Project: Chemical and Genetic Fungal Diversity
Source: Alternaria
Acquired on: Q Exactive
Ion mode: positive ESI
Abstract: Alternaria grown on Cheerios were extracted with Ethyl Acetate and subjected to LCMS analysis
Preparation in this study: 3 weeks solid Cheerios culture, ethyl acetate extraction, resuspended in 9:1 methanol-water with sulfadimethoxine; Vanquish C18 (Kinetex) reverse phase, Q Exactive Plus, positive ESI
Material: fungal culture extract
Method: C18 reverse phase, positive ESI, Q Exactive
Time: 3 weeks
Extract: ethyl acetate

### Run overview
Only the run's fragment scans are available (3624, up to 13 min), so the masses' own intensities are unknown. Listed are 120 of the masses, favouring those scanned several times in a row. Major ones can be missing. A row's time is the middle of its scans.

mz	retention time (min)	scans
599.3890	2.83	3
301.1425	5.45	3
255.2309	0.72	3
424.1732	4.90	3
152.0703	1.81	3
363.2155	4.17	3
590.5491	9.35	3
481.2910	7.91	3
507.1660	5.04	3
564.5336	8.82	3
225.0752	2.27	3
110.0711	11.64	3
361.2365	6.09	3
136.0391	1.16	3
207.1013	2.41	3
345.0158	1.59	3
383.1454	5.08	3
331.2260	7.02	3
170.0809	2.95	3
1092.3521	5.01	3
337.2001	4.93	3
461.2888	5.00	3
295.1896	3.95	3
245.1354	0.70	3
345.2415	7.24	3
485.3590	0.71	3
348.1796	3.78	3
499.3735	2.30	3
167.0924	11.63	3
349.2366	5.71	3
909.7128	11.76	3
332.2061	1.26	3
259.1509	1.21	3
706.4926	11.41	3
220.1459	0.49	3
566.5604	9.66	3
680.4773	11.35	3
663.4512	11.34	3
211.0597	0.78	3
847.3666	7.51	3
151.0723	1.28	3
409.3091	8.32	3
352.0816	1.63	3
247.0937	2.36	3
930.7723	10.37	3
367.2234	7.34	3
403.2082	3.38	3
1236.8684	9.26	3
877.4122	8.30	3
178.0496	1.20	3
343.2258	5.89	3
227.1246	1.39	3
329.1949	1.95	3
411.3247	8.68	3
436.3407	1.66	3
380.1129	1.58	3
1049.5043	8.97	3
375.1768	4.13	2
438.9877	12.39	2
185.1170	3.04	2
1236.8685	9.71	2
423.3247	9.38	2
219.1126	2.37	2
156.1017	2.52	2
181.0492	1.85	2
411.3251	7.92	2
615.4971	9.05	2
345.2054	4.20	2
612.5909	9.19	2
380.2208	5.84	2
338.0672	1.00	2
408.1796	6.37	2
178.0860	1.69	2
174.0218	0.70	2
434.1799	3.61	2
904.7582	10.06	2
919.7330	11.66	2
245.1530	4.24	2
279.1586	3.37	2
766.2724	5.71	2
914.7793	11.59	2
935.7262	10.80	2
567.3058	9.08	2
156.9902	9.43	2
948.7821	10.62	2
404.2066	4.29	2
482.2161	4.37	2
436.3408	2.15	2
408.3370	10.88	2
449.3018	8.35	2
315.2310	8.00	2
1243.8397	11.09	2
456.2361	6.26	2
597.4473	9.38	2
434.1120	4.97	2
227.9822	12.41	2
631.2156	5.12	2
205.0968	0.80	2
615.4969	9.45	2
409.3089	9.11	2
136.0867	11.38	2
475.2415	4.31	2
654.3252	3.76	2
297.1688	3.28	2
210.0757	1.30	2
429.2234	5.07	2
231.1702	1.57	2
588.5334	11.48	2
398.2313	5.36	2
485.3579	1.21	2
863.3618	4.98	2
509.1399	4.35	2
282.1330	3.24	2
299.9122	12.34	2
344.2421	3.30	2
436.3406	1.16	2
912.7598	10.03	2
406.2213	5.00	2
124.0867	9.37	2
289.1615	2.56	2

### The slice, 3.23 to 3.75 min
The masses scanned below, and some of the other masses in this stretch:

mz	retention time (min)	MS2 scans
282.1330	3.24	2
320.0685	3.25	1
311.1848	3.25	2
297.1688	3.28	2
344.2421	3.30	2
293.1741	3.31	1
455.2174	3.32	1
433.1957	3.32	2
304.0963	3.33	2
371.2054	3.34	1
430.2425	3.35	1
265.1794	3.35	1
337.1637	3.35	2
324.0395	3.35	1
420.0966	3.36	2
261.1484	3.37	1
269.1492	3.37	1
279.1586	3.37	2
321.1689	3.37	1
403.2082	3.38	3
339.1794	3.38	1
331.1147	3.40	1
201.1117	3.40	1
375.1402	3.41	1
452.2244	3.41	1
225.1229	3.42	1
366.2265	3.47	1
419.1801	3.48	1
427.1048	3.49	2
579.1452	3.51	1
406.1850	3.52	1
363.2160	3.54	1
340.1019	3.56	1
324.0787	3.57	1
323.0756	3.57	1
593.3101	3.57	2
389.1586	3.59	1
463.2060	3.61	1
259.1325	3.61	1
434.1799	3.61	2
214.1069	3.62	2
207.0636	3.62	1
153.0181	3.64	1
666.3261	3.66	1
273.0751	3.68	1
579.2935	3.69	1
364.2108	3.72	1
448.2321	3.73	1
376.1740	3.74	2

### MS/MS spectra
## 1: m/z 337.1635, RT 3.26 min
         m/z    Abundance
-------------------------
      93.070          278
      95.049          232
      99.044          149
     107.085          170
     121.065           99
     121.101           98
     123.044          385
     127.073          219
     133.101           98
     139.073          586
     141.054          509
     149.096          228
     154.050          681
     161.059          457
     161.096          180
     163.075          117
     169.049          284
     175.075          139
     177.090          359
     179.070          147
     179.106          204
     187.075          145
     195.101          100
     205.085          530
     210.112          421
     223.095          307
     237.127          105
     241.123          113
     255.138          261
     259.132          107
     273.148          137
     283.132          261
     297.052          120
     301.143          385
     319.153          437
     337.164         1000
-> Reads as calcium adduct ion (CaC12H29N2O6+).

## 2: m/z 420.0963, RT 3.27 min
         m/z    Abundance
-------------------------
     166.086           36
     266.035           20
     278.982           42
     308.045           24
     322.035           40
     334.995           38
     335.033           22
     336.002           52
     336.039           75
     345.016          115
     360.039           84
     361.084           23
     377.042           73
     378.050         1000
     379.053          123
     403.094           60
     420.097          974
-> Reads as iron adduct ion (FeC18H24N2O6+).

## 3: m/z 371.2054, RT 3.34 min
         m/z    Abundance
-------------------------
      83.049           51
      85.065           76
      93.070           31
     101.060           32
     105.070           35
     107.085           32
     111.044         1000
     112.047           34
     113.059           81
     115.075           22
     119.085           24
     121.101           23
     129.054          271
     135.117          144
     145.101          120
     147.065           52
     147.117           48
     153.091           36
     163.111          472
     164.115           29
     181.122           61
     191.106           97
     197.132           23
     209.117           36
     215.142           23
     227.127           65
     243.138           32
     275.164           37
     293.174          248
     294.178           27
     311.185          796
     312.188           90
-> Likely formula C19H30O7 ([M+H]+, ion C19H31O7+).
Fragment ions:
  83.049 C5H7O+
  85.065 C5H9O+
  111.044 C6H7O2+
  113.059 C6H9O2+
  129.054 C6H9O3+
  135.117 C10H15+
  145.101 C11H13+
  147.065 C6H11O4+
  147.117 C11H15+
  163.111 C11H15O+
  181.122 C11H17O2+ (loss of C8H14O5)
  191.106 C12H15O2+ (loss of C7H16O5)
  227.127 C12H19O4+ (loss of C7H12O3)
  293.174 C17H25O4+ (loss of C2H6O3)
  311.185 C17H27O5+ (loss of C2H4O2)

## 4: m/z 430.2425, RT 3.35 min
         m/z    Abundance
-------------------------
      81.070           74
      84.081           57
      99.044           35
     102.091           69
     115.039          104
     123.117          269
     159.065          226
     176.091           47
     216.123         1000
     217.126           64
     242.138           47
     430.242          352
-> Composition C21H36NO8+; not identified further. Likely class: Carboxylic acids and derivatives.
Fragment ions:
  81.070 C6H9+
  84.081 C5H10N+
  102.091 C5H12NO+
  115.039 C5H7O3+
  123.117 C9H15+
  159.065 C7H11O4+
  176.091 C7H14NO4+
  216.123 C10H18NO4+
  242.138 C12H20NO4+ (loss of C9H16O4)
  430.242 C21H36NO8+ precursor

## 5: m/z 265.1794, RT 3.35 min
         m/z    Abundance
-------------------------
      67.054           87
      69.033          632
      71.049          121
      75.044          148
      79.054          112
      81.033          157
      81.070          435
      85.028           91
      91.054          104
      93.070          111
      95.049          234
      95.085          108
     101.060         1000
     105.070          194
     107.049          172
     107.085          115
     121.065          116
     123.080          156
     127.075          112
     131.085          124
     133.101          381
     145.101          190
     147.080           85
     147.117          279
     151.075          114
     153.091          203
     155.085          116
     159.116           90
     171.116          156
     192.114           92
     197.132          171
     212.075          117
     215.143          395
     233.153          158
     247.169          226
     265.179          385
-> Composition C16H25O3+; not identified further.
Fragment ions:
  67.054 C5H7+ (loss of C11H18O3)
  69.033 C4H5O+ (loss of C12H20O2)
  71.049 C4H7O+ (loss of C12H18O2)
  75.044 C3H7O2+ (loss of C13H18O)
  79.054 C6H7+ (loss of C10H18O3)
  81.033 C5H5O+ (loss of C11H20O2)
  81.070 C6H9+ (loss of C10H16O3)
  85.028 C4H5O2+ (loss of C12H20O)
  91.054 C7H7+ (loss of C9H18O3)
  93.070 C7H9+ (loss of C9H16O3)
  95.049 C6H7O+ (loss of C10H18O2)
  95.085 C7H11+ (loss of C9H14O3)
  101.060 C5H9O2+ (loss of C11H16O)
  105.070 C8H9+ (loss of C8H16O3)
  107.049 C7H7O+ (loss of C9H18O2)
  107.085 C8H11+ (loss of C8H14O3)
  121.065 C8H9O+ (loss of C8H16O2)
  123.080 C8H11O+ (loss of C8H14O2)
  127.075 C7H11O2+ (loss of C9H14O)
  131.085 C10H11+ (loss of C6H14O3)
  133.101 C10H13+ (loss of C6H12O3)
  145.101 C11H13+ (loss of C5H12O3)
  147.080 C10H11O+ (loss of C6H14O2)
  147.117 C11H15+ (loss of C5H10O3)
  151.075 C9H11O2+ (loss of C7H14O)
  153.091 C9H13O2+ (loss of C7H12O)
  159.116 C12H15+ (loss of C4H10O3)
  171.116 C13H15+
  197.132 C15H17+
  215.143 C15H19O+
  233.153 C15H21O2+ (loss of CH4O)
  247.169 C16H23O2+ (loss of H2O)
  265.179 C16H25O3+ precursor

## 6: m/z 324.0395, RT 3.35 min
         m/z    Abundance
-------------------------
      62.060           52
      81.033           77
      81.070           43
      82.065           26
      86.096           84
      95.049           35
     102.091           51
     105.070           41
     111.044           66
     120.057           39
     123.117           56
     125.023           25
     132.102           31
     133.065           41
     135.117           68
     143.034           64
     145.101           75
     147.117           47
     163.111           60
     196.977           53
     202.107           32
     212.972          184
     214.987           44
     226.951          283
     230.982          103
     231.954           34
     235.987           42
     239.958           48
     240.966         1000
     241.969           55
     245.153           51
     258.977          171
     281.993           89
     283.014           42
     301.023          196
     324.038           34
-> Fragments with one fitting formula: 143.034 C6H7O4+, 123.117 C9H15+, 111.044 C6H7O2+, 102.091 C5H12NO+, 86.096 C5H12N+, 81.033 C5H5O+, 62.060 C2H8NO+. Tentative formulas, best first: C12H16Cl2NO5+, score 0.24.

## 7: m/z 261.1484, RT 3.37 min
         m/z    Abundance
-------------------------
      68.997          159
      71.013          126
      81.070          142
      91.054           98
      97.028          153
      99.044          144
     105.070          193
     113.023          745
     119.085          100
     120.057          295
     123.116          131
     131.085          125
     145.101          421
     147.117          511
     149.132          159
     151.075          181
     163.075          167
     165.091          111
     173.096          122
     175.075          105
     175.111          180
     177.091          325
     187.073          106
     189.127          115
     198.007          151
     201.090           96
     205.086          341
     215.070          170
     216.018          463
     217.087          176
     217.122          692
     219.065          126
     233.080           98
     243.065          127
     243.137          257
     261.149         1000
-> Ion formula probably C16H21O3+. This scan alone may not settle the call.
Fragment ions:
  68.997 C3HO2+ (loss of C13H20O)
  71.013 C3H3O2+ (loss of C13H18O)
  81.070 C6H9+ (loss of C10H12O3)
  91.054 C7H7+ (loss of C9H14O3)
  97.028 C5H5O2+ (loss of C11H16O)
  99.044 C5H7O2+ (loss of C11H14O)
  105.070 C8H9+ (loss of C8H12O3)
  113.023 C5H5O3+ (loss of C11H16)
  119.085 C9H11+ (loss of C7H10O3)
  120.057 C8H8O+•
  123.116 C9H15+ (loss of C7H6O3)
  131.085 C10H11+ (loss of C6H10O3)
  145.101 C11H13+ (loss of C5H8O3)
  147.117 C11H15+ (loss of C5H6O3)
  149.132 C11H17+ (loss of C5H4O3)
  151.075 C9H11O2+ (loss of C7H10O)
  163.075 C10H11O2+ (loss of C6H10O)
  165.091 C10H13O2+ (loss of C6H8O)
  173.096 C12H13O+ (loss of C4H8O2)
  175.075 C11H11O2+ (loss of C5H10O)
  175.111 C12H15O+ (loss of C4H6O2)
  177.091 C11H13O2+ (loss of C5H8O)
  189.127 C13H17O+ (loss of C3H4O2)
  201.090 C13H13O2+ (loss of C3H8O)
  205.086 C12H13O3+ (loss of C4H8)
  217.122 C14H17O2+ (loss of C2H4O)
  243.137 C16H19O2+ (loss of H2O)
  261.149 C16H21O3+ precursor

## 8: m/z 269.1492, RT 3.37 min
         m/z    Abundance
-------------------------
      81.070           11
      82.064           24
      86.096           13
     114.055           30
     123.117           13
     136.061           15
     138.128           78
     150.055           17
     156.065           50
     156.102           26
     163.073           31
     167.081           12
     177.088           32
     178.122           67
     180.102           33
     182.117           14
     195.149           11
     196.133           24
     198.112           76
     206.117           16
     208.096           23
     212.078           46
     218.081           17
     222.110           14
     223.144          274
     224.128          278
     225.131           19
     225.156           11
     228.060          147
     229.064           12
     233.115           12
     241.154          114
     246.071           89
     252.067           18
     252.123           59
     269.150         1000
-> Ion formula probably C13H21N2O4+.
Fragment ions:
  81.070 C6H9+ (loss of C7H12N2O4)
  82.064 C5H8N+ (loss of C8H13NO4)
  86.096 C5H12N+ (loss of C8H9NO4)
  114.055 C5H8NO2+ (loss of C8H13NO2)
  123.117 C9H15+ (loss of C4H6N2O4)
  138.128 C9H16N+ (loss of C4H5NO4)
  150.055 C8H8NO2+ (loss of C5H13NO2)
  156.065 C7H10NO3+ (loss of C6H11NO)
  156.102 C8H14NO2+ (loss of C5H7NO2)
  167.081 C8H11N2O2+ (loss of C5H10O2)
  178.122 C11H16NO+ (loss of C2H5NO3)
  180.102 C10H14NO2+ (loss of C3H7NO2)
  182.117 C10H16NO2+ (loss of C3H5NO2)
  196.133 C11H18NO2+ (loss of C2H3NO2)
  198.112 C10H16NO3+ (loss of C3H5NO)
  206.117 C12H16NO2+ (loss of CH5NO2)
  208.096 C11H14NO3+ (loss of C2H7NO)
  212.078 C9H12N2O4+•
  223.144 C12H19N2O2+ (loss of CH2O2)
  224.128 C12H18NO3+ (loss of CH3NO)
  241.154 C12H21N2O3+ (loss of CO)
  252.123 C13H18NO4+ (loss of NH3)
  269.150 C13H21N2O4+ precursor

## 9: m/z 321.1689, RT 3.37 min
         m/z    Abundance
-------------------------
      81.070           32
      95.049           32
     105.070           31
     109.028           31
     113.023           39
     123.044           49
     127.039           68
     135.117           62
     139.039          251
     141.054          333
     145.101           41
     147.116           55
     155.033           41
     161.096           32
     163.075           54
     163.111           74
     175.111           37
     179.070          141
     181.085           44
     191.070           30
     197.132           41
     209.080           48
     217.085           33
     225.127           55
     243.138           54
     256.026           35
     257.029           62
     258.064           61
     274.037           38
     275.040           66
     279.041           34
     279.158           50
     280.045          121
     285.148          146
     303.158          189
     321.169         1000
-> Composition C18H25O5+; not identified further.
Fragment ions:
  81.070 C6H9+
  95.049 C6H7O+
  105.070 C8H9+
  109.028 C6H5O2+
  113.023 C5H5O3+
  123.044 C7H7O2+ (loss of C11H18O3)
  127.039 C6H7O3+ (loss of C12H18O2)
  135.117 C10H15+ (loss of C8H10O5)
  139.039 C7H7O3+ (loss of C11H18O2)
  141.054 C7H9O3+ (loss of C11H16O2)
  145.101 C11H13+ (loss of C7H12O5)
  147.116 C11H15+ (loss of C7H10O5)
  155.033 C7H7O4+ (loss of C11H18O)
  161.096 C11H13O+ (loss of C7H12O4)
  163.075 C10H11O2+ (loss of C8H14O3)
  163.111 C11H15O+ (loss of C7H10O4)
  175.111 C12H15O+ (loss of C6H10O4)
  179.070 C10H11O3+ (loss of C8H14O2)
  181.085 C10H13O3+ (loss of C8H12O2)
  191.070 C11H11O3+ (loss of C7H14O2)
  197.132 C15H17+ (loss of C3H8O5)
  209.080 C11H13O4+ (loss of C7H12O)
  217.085 C13H13O3+ (loss of C5H12O2)
  225.127 C16H17O+
  243.138 C16H19O2+ (loss of C2H6O3)
  279.158 C16H23O4+ (loss of C2H2O)
  285.148 C18H21O3+ (loss of 2 H2O)
  303.158 C18H23O4+ (loss of H2O)
  321.169 C18H25O5+ precursor

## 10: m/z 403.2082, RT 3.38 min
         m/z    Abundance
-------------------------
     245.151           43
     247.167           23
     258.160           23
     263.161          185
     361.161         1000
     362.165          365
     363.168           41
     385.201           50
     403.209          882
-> Likely formula C21H32O6 ([M+Na]+, ion C21H32NaO6+).
Fragment ions:
  245.151 C14H22NaO2+ (loss of C7H10O4)
  263.161 C14H24NaO3+ (loss of C7H8O3)
  361.161 C18H26NaO6+ (loss of C3H6)
  403.209 C21H32NaO6+ precursor

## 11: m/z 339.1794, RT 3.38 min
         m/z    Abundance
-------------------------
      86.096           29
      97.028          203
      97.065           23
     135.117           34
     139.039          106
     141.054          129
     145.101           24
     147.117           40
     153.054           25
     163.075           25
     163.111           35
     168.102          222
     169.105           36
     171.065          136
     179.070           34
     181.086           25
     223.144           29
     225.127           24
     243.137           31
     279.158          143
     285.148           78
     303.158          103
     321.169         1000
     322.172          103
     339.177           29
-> Likely formula C18H26O6 ([M+H]+, ion C18H27O6+).
Fragment ions:
  97.028 C5H5O2+
  139.039 C7H7O3+
  141.054 C7H9O3+ (loss of C11H18O3)
  147.117 C11H15+ (loss of C7H12O6)
  171.065 C8H11O4+ (loss of C10H16O2)
  279.158 C16H23O4+ (loss of C2H4O2)
  285.148 C18H21O3+ (loss of 3 H2O)
  303.158 C18H23O4+ (loss of 2 H2O)
  321.169 C18H25O5+ (loss of H2O)
  339.177 C18H27O6+ precursor

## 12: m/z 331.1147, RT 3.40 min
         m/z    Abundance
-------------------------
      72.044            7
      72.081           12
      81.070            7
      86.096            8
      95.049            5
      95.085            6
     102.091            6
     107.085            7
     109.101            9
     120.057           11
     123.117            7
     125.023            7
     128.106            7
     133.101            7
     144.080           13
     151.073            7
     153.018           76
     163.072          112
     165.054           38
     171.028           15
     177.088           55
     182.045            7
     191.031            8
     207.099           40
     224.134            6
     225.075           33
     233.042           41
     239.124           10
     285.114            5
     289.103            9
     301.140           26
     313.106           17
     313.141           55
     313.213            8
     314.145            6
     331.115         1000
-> Likely formula C16H20O6 ([M+Na]+, ion C16H20NaO6+). This scan alone may not settle the call.
Fragment ions:
  81.070 C6H9+
  95.049 C6H7O+
  95.085 C7H11+
  107.085 C8H11+
  109.101 C8H13+
  123.117 C9H15+
  125.023 C6H5O3+
  133.101 C10H13+ (loss of C6H7NaO6)
  151.073 C7H12NaO2+ (loss of C9H8O4)
  153.018 C7H5O4+ (loss of C9H15NaO2)
  163.072 C8H12NaO2+ (loss of C8H8O4)
  165.054 C9H9O3+ (loss of C7H11NaO3)
  171.028 C7H7O5+ (loss of C9H13NaO)
  177.088 C9H14NaO2+ (loss of C7H6O4)
  191.031 C8H8NaO4+ (loss of C8H12O2)
  207.099 C10H16NaO3+ (loss of C6H4O3)
  225.075 C11H13O5+ (loss of C5H7NaO)
  233.042 C10H10NaO5+ (loss of C6H10O)
  289.103 C14H18NaO5+ (loss of C2H2O)
  331.115 C16H20NaO6+ precursor
Possible structures for C16H20O6 [M+Na]+ (probability):
  11-Hydroxycurvularin, CC1CCCC(O)CC(=O)c2c(O)cc(O)cc2CC(=O)O1 (0.15)
  not listed (0.85)

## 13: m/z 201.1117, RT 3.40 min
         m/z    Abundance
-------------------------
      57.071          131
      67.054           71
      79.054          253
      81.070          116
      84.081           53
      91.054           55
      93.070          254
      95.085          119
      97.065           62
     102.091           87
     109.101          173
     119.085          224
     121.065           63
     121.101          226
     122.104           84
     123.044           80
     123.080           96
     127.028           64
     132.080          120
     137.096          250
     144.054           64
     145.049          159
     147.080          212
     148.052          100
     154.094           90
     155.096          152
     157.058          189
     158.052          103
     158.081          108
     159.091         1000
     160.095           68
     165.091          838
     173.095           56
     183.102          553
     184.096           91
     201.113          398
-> Composition C10H17O4+; not identified further.
Fragment ions:
  57.071 C4H9+ (loss of C6H8O4)
  67.054 C5H7+ (loss of C5H10O4)
  79.054 C6H7+ (loss of C4H10O4)
  81.070 C6H9+ (loss of C4H8O4)
  91.054 C7H7+
  93.070 C7H9+ (loss of C3H8O4)
  95.085 C7H11+ (loss of C3H6O4)
  97.065 C6H9O+ (loss of C4H8O3)
  109.101 C8H13+ (loss of C2H4O4)
  119.085 C9H11+
  121.065 C8H9O+
  121.101 C9H13+ (loss of CH4O4)
  123.044 C7H7O2+
  123.080 C8H11O+ (loss of C2H6O3)
  137.096 C9H13O+ (loss of CH2O2 + H2O)
  145.049 C6H9O4+ (loss of C4H8)
  147.080 C10H11O+ (loss of 3 H2O)
  165.091 C10H13O2+ (loss of 2 H2O)
  183.102 C10H15O3+ (loss of H2O)
  201.113 C10H17O4+ precursor

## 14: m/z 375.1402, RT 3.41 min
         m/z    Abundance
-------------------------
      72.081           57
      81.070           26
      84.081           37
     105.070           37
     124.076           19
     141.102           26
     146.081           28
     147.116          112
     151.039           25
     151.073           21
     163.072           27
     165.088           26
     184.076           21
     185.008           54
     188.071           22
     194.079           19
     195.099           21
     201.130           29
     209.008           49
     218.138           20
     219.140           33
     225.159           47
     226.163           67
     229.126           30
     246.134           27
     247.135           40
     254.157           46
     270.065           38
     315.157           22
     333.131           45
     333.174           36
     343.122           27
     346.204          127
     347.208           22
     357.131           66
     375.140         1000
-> Neutral losses: C2H2O to 333.131. Fragments with one fitting formula: 147.116 C11H15+, 146.081 C6H12NO3+, 141.102 C7H13N2O+, 124.076 C7H10NO+, 105.070 C8H9+, 84.081 C5H10N+, 81.070 C6H9+, 72.081 C4H10N+.

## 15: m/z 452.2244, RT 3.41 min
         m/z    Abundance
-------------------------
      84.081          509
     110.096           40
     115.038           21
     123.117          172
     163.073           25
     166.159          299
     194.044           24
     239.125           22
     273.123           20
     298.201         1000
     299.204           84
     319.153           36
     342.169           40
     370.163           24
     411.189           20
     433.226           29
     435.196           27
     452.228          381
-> [M+Na]+ of C21H35NO8; best candidate, uncertain: COC(=O)CCC(=O)OCCN1C(C)(C)CC(OC(=O)CCC(=O)OC)CC1(C)C.
Fragment ions:
  84.081 C5H10N+
  123.117 C9H15+
  166.159 C11H20N+
  298.201 C16H28NO4+ (loss of C5H7NaO4)
  452.228 C21H35NNaO8+ precursor
Possible structures for C21H35NO8 [M+Na]+ (probability):
  COC(=O)CCC(=O)OCCN1C(C)(C)CC(OC(=O)CCC(=O)OC)CC1(C)C (0.52)
  not listed (0.48)

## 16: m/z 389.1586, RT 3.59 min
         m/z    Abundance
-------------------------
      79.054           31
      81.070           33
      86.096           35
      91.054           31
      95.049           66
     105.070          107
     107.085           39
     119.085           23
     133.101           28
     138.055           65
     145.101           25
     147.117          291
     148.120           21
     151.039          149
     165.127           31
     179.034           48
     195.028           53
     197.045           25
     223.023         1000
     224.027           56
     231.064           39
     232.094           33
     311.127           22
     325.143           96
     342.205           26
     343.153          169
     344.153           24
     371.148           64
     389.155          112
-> Likely formula C21H24O7 ([M+H]+, ion C21H25O7+).
Fragment ions:
  95.049 C6H7O+
  105.070 C8H9+
  147.117 C11H15+
  151.039 C8H7O3+
  179.034 C9H7O4+
  195.028 C9H7O5+ (loss of C12H18O2)
  223.023 C10H7O6+ (loss of C11H18O)
  325.143 C20H21O4+ (loss of CH2O2 + H2O)
  343.153 C20H23O5+ (loss of CH2O2)
  371.148 C21H23O6+ (loss of H2O)
  389.155 C21H25O7+ precursor

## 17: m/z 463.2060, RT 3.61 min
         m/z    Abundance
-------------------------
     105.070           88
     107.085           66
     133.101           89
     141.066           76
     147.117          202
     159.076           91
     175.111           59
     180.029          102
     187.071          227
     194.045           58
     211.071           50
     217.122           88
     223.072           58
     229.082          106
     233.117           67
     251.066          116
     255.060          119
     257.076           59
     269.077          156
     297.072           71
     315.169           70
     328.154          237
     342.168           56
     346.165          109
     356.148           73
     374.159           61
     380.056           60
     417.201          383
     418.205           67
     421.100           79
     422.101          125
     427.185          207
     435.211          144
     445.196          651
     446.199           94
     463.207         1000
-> Likely formula C23H30N2O8 ([M+H]+, ion C23H31N2O8+).
Fragment ions:
  105.070 C8H9+
  107.085 C8H11+
  133.101 C10H13+
  141.066 C6H9N2O2+
  147.117 C11H15+
  159.076 C6H11N2O3+
  175.111 C12H15O+
  180.029 C8H6NO4+
  187.071 C7H11N2O4+
  194.045 C9H8NO4+
  211.071 C9H11N2O4+
  217.122 C14H17O2+
  223.072 C10H11N2O4+
  229.082 C9H13N2O5+
  233.117 C14H17O3+
  251.066 C11H11N2O5+
  255.060 C10H11N2O6+
  257.076 C10H13N2O6+
  269.077 C11H13N2O6+ (loss of C12H18O2)
  297.072 C12H13N2O7+ (loss of C11H18O)
  315.169 C18H23N2O3+ (loss of C5H8O5)
  328.154 C19H22NO4+ (loss of C4H9NO4)
  342.168 C20H24NO4+ (loss of C3H7NO4)
  346.165 C19H24NO5+ (loss of C4H7NO3)
  356.148 C20H22NO5+ (loss of C3H9NO3)
  374.159 C20H24NO6+ (loss of C3H7NO2)
  417.201 C22H29N2O6+ (loss of CH2O2)
  427.185 C23H27N2O6+ (loss of 2 H2O)
  435.211 C22H31N2O7+ (loss of CO)
  445.196 C23H29N2O7+ (loss of H2O)
  463.207 C23H31N2O8+ precursor

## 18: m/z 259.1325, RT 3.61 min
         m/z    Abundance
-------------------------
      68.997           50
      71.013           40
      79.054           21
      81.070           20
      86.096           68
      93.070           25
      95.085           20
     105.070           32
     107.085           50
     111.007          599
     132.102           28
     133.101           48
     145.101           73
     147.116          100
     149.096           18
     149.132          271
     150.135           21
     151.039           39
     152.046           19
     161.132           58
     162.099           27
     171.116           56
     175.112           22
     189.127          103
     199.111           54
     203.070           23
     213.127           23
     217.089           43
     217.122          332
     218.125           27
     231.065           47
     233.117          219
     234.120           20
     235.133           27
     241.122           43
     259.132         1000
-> Formula only (level 4): ion C16H19O3+; adduct uncertain.
Fragment ions:
  68.997 C3HO2+ (loss of C13H18O)
  71.013 C3H3O2+ (loss of C13H16O)
  93.070 C7H9+ (loss of C9H10O3)
  105.070 C8H9+ (loss of C8H10O3)
  107.085 C8H11+ (loss of C8H8O3)
  111.007 C5H3O3+ (loss of C11H16)
  133.101 C10H13+ (loss of C6H6O3)
  145.101 C11H13+ (loss of C5H6O3)
  147.116 C11H15+ (loss of C5H4O3)
  151.039 C8H7O3+ (loss of C8H12)
  161.132 C12H17+ (loss of C4H2O3)
  171.116 C13H15+ (loss of C3H4O3)
  189.127 C13H17O+ (loss of C3H2O2)
  199.111 C14H15O+ (loss of C2H4O2)
  217.122 C14H17O2+ (loss of C2H2O)
  233.117 C14H17O3+ (loss of C2H2)
  241.122 C16H17O2+ (loss of H2O)
  259.132 C16H19O3+ precursor

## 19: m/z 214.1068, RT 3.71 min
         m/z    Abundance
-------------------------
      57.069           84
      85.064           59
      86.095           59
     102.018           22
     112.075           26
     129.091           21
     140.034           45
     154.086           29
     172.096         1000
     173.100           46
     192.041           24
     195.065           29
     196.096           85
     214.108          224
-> Likely formula C10H15NO4 ([M+H]+, ion C10H16NO4+).
Fragment ions:
  57.069 C4H9+ (loss of C6H7NO4)
  85.064 C5H9O+ (loss of C5H7NO3)
  86.095 C5H12N+ (loss of C5H4O4)
  140.034 C6H6NO3+ (loss of C4H10O)
  172.096 C8H14NO3+ (loss of C2H2O)
  196.096 C10H14NO3+ (loss of H2O)
  214.108 C10H16NO4+ precursor

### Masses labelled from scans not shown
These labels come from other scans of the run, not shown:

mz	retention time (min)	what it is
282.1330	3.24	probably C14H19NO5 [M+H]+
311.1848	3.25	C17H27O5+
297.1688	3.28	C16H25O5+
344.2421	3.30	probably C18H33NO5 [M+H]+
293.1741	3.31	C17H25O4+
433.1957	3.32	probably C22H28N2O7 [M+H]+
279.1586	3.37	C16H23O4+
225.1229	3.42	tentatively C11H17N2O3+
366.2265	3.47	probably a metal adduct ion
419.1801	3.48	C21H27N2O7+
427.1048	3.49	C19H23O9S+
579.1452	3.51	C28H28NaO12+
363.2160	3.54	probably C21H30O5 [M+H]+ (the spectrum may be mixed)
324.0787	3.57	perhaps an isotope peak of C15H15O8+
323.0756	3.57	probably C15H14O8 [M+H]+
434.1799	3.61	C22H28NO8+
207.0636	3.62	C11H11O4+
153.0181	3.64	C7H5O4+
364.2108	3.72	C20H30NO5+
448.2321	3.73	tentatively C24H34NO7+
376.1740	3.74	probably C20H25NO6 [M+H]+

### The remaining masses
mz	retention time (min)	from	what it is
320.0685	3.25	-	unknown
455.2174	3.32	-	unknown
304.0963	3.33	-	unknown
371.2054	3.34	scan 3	probably C19H30O7 [M+H]+
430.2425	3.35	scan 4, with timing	probably [M+H]+ of the molecule that gives 452.2244 (C21H35NO8), usually a lab contaminant
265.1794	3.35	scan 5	C16H25O3+
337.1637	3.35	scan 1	probably a calcium adduct ion
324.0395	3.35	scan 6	unknown
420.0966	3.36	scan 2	probably an iron adduct ion
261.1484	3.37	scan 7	tentatively C16H21O3+
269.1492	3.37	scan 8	tentatively C13H21N2O4+
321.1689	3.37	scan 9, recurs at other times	C18H25O5+ (perhaps background, or a peak's tail)
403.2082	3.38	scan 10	probably C21H32O6 [M+Na]+
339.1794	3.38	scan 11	probably C18H26O6 [M+H]+
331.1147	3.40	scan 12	probably C16H20O6 [M+Na]+
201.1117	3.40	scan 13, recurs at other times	C10H17O4+ (perhaps background, or a peak's tail)
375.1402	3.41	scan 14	unknown
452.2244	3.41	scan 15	tentatively COC(=O)CCC(=O)OCCN1C(C)(C)CC(OC(=O)CCC(=O)OC)CC1(C)C, C21H35NO8 [M+Na]+, usually a lab contaminant
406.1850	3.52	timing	probably [M+NH4]+ of the molecule that gives 389.1586 (C21H24O7)
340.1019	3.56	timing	probably [M+NH4]+ of the molecule that gives 323.0756 (C15H14O8)
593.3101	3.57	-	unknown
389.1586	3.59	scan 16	probably C21H24O7 [M+H]+
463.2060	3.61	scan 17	probably C23H30N2O8 [M+H]+
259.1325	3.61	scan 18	C16H19O3+
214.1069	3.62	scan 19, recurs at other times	probably C10H15NO4 [M+H]+ (perhaps background, or a peak's tail)
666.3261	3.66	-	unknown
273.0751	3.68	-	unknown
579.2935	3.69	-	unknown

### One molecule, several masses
- At 3.41 min, 2 masses probably come from one molecule, tentatively COC(=O)CCC(=O)OCCN1C(C)(C)CC(OC(=O)CCC(=O)OC)CC1(C)C (C21H35NO8), usually a lab contaminant: 452.2244 [M+Na]+ and 430.2425 [M+H]+.
- At 3.57 min, 2 masses probably come from one molecule, C15H14O8: 323.0756 [M+H]+ and 340.1019 [M+NH4]+.
- At 3.59 min, 2 masses probably come from one molecule, C21H24O7: 389.1586 [M+H]+ and 406.1850 [M+NH4]+.